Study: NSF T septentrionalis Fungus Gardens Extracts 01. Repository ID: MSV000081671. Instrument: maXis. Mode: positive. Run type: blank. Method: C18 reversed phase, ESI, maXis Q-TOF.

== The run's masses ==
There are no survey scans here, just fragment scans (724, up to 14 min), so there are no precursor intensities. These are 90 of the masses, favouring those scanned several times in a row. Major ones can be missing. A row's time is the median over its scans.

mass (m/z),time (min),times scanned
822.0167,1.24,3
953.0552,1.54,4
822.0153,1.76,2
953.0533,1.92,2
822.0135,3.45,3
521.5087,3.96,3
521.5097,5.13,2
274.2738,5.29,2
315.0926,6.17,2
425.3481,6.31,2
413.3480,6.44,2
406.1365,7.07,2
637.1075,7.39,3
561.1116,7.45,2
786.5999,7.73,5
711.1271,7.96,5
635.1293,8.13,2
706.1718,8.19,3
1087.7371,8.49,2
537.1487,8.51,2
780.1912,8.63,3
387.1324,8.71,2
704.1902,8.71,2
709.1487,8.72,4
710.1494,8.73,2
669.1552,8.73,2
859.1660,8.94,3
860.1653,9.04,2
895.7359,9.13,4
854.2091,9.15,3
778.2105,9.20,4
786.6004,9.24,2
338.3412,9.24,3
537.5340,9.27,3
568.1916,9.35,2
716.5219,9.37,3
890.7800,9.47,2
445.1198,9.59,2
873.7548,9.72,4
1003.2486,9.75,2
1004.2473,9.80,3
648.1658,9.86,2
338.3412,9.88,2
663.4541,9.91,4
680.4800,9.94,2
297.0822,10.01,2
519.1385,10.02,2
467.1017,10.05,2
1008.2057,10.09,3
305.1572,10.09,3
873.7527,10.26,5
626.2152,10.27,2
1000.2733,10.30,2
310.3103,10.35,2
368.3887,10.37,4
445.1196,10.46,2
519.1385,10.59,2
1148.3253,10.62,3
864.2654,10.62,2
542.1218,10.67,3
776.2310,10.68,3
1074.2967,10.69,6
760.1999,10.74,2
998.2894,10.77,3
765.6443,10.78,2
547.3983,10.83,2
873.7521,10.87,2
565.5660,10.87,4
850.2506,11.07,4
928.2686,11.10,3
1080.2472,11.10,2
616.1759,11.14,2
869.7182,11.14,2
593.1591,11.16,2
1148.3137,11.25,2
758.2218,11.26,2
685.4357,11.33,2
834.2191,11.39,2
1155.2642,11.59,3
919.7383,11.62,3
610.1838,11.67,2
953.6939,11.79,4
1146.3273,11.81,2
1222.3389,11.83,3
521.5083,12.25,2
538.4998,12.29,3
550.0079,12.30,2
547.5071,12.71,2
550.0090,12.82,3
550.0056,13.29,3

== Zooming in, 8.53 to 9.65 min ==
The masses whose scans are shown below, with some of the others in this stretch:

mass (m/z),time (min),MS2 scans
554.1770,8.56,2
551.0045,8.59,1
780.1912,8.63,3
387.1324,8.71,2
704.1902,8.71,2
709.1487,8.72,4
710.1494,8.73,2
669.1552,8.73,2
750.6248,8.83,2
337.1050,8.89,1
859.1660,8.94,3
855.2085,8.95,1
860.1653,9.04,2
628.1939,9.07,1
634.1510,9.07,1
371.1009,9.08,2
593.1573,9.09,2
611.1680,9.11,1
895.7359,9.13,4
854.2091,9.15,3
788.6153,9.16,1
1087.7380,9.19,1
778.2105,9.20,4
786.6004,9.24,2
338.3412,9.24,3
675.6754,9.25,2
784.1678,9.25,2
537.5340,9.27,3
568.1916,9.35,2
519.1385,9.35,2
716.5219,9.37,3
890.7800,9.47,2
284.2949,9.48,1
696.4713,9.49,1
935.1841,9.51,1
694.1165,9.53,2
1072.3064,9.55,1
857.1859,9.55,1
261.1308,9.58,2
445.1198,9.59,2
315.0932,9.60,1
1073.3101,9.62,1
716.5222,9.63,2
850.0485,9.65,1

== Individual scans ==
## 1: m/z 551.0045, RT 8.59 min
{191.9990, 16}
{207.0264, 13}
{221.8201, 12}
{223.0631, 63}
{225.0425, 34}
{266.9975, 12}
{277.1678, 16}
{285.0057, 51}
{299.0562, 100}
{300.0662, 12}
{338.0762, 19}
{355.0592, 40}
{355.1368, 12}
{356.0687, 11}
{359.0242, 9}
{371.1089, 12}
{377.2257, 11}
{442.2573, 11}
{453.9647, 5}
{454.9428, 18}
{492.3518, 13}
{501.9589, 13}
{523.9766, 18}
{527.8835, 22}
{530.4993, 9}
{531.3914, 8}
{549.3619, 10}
Likely siloxane background ion. A better scan would help confirm this.

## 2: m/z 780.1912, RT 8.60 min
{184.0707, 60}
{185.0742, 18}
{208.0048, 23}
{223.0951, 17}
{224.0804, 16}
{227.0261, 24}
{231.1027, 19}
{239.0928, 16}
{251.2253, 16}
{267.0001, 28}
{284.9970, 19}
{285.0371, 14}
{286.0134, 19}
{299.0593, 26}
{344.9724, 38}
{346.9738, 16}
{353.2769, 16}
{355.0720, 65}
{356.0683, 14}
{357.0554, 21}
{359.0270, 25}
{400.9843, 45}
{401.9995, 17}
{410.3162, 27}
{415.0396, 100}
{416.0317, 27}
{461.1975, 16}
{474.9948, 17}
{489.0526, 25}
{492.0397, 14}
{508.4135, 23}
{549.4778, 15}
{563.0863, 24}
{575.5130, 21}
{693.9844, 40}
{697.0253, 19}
Likely siloxane background ion. A better scan would help confirm this.

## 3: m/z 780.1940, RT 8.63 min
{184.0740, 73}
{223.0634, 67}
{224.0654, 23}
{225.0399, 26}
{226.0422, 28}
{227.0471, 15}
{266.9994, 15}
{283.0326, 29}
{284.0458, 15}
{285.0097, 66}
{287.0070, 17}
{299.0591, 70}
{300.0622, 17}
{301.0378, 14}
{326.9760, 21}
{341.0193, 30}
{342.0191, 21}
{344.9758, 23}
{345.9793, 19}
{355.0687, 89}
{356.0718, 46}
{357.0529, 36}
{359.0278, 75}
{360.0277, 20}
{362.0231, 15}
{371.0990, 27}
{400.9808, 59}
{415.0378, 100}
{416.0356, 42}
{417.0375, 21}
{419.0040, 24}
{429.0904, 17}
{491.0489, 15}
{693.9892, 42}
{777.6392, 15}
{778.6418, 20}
Likely siloxane background ion.

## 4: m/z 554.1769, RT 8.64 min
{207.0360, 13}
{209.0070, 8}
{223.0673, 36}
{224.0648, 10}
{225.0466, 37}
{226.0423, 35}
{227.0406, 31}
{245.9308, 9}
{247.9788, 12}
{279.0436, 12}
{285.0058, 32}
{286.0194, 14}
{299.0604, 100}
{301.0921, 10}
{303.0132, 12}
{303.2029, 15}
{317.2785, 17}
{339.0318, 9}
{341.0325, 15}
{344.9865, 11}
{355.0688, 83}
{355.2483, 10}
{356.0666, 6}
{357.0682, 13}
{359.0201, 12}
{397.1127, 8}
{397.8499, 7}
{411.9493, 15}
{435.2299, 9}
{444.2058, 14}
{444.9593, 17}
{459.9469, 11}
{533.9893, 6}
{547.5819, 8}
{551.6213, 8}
Likely siloxane background ion. A better scan would help confirm this.

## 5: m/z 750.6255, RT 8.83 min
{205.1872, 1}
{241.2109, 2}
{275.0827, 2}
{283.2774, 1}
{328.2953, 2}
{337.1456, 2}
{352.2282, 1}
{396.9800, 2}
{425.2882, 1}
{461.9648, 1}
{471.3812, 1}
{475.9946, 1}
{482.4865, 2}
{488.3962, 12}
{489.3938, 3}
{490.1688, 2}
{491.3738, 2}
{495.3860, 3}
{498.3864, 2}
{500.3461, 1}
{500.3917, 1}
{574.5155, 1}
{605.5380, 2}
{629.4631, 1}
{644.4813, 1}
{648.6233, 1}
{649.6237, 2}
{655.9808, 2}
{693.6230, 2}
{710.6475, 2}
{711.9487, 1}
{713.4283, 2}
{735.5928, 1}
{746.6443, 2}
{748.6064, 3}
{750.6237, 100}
Ion formula probably C45H84NO7+.

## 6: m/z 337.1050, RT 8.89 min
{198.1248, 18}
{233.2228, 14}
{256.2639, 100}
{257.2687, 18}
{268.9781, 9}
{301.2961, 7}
Ion formula probably C20H17O5+. Possibly formed in the source. Some main peaks are unassigned, so the spectrum may be mixed.

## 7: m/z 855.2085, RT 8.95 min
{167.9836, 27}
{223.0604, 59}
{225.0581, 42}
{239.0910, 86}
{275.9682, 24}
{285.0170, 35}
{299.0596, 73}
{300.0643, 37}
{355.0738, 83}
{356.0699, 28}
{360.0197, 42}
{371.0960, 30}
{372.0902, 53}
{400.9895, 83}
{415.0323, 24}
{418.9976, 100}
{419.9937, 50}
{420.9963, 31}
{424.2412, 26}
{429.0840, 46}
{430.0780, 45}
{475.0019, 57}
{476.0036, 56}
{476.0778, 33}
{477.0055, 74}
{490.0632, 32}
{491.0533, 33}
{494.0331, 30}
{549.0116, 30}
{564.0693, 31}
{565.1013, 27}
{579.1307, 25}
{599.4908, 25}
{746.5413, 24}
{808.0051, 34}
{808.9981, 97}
Ion formula probably C42H40NaO18+. A better scan would help confirm this.
Annotated peaks:
  494.0331 = C20H14O15+•
  490.0632 = C27H15NaO8+•
  476.0036 = C14H13NaO17+•
  429.0840 = C12H22NaO15+
  415.0323 = C10H16NaO16+
  356.0699 = C13H17NaO10+•
  239.0910 = C12H15O5+
  223.0604 = C11H11O5+

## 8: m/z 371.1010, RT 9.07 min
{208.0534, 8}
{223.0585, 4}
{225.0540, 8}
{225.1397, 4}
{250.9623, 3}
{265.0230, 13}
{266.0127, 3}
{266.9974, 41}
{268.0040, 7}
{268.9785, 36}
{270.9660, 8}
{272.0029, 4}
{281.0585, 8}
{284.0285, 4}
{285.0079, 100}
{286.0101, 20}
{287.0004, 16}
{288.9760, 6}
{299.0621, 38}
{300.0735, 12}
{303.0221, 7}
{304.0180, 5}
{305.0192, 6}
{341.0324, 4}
Likely siloxane background ion.

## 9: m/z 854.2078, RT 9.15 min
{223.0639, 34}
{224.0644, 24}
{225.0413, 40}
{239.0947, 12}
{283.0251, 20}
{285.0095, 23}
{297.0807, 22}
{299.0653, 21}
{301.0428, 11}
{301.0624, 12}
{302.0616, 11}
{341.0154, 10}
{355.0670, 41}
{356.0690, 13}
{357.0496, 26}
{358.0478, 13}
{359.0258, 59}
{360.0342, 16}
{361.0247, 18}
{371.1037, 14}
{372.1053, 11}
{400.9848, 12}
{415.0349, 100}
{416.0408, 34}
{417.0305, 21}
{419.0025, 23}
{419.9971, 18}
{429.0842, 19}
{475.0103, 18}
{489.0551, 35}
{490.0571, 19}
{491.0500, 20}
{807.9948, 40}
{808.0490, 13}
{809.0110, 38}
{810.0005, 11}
Likely siloxane background ion.

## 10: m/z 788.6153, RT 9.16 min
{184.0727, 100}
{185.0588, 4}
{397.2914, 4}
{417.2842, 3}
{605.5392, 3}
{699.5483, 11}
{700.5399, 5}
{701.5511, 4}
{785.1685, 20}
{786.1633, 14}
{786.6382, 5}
Lipid: PC 36:1 (C44H86NO8P, [M+H]+).
Annotated peaks:
  699.5483 = C44H76O4P+
  184.0727 = C5H15NO4P+

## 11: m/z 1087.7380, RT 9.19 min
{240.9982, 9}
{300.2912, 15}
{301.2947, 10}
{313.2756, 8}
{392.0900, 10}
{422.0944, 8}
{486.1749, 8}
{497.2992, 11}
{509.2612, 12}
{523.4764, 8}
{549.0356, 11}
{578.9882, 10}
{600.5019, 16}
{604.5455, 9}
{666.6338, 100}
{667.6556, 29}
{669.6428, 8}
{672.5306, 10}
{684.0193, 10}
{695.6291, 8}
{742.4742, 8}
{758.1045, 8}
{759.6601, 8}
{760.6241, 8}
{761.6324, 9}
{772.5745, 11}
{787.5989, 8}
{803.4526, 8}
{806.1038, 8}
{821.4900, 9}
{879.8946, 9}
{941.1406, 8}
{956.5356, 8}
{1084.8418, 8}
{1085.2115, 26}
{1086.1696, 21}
Ion formula probably C54H108N2O17P+.

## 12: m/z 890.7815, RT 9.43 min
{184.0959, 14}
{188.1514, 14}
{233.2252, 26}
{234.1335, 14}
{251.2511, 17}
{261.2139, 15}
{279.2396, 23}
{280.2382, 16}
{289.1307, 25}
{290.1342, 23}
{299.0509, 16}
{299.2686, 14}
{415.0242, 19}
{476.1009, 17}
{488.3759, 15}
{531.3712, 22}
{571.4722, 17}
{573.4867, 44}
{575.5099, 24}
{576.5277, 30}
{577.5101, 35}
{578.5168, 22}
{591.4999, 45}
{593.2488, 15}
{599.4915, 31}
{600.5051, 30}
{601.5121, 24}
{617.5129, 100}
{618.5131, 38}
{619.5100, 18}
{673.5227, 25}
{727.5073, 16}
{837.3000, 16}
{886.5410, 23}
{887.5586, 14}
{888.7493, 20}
Ion formula probably C55H104NO7+. A better scan would help confirm this.

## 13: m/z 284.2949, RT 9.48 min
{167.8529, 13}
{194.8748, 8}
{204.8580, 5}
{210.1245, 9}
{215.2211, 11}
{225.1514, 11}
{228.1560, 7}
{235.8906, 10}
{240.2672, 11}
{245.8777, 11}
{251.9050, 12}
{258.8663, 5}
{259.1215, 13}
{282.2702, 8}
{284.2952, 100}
Ion formula probably C18H38NO+.

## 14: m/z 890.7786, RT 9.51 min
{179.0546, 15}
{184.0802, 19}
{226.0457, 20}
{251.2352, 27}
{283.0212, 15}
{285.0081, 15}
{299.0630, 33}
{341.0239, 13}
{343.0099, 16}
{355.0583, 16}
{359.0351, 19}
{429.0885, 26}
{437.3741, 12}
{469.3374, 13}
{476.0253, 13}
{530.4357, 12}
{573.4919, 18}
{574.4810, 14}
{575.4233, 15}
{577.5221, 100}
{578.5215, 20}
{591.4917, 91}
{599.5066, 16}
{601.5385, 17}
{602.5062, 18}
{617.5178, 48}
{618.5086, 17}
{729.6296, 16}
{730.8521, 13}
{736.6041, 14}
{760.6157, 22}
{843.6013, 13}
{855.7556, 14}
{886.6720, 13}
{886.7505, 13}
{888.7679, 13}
Ion formula probably C55H104NO7+. A better scan would help confirm this.

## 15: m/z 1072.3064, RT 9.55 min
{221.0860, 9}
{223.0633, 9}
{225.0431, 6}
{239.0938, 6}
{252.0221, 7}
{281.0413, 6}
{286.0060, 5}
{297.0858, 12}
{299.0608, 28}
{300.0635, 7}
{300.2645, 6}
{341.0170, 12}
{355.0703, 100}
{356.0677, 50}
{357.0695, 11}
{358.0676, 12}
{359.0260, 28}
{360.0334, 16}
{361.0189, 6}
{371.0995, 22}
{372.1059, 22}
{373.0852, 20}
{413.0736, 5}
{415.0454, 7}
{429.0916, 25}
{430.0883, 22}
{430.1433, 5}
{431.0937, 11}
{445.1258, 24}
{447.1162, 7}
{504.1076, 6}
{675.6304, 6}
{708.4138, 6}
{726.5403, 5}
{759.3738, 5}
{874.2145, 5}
Likely siloxane background ion.

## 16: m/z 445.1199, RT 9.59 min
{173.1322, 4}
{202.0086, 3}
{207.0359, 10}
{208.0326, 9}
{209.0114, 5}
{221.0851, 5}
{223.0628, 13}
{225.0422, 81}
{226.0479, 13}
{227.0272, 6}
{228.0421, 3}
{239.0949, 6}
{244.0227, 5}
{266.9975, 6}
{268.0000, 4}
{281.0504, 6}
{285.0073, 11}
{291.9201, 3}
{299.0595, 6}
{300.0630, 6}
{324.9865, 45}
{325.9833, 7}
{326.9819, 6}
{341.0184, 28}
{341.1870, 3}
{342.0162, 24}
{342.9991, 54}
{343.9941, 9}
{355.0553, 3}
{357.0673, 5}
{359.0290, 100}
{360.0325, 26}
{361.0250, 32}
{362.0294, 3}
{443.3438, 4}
Likely siloxane background ion.

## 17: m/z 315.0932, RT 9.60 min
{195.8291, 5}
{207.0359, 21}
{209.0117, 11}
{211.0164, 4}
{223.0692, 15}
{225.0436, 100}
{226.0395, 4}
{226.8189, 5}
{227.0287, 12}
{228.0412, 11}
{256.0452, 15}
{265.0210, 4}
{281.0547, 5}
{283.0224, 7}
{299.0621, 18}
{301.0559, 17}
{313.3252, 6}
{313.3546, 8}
Likely siloxane background ion.

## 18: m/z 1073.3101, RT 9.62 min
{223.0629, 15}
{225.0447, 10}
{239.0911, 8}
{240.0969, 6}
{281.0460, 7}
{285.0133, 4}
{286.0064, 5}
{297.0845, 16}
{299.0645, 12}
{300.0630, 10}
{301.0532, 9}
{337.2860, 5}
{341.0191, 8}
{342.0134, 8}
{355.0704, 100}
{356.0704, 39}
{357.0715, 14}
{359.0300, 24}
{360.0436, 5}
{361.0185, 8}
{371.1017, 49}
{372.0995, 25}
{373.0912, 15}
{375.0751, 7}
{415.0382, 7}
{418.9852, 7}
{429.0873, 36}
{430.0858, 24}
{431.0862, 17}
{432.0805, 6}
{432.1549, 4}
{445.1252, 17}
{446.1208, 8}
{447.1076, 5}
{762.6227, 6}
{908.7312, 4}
Likely siloxane background ion.

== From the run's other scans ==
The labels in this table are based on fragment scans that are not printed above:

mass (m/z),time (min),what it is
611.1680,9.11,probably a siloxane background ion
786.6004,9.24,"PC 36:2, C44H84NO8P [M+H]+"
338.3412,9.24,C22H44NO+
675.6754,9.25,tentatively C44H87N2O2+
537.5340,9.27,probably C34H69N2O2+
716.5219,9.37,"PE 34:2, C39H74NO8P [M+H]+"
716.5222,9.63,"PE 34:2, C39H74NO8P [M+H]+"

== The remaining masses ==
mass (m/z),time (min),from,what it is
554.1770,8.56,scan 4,probably a siloxane background ion
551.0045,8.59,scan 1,probably a siloxane background ion
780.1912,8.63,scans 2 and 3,probably a siloxane background ion
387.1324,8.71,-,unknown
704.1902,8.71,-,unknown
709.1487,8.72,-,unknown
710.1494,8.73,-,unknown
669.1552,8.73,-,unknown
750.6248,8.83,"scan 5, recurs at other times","tentatively C45H84NO7+ (perhaps background, or a peak's tail)"
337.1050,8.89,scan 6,tentatively C20H17O5+ (the spectrum may be mixed)
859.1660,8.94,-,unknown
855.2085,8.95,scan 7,tentatively C42H40NaO18+
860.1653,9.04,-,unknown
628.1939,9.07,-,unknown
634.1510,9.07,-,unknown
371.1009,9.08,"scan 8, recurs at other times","probably a siloxane background ion (perhaps background, or a peak's tail)"
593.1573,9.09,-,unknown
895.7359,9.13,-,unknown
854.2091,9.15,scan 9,probably a siloxane background ion
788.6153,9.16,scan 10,"PC 36:1, C44H86NO8P [M+H]+"
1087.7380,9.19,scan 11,tentatively C54H108N2O17P+
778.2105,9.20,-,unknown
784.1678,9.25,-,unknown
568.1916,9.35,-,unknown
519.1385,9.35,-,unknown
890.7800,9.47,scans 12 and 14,tentatively C55H104NO7+
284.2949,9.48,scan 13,tentatively C18H38NO+
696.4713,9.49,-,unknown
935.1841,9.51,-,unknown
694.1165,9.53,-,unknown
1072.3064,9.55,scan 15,probably a siloxane background ion
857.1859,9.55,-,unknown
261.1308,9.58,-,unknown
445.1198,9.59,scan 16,probably a siloxane background ion
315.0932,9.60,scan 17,probably a siloxane background ion
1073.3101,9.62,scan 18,probably a siloxane background ion
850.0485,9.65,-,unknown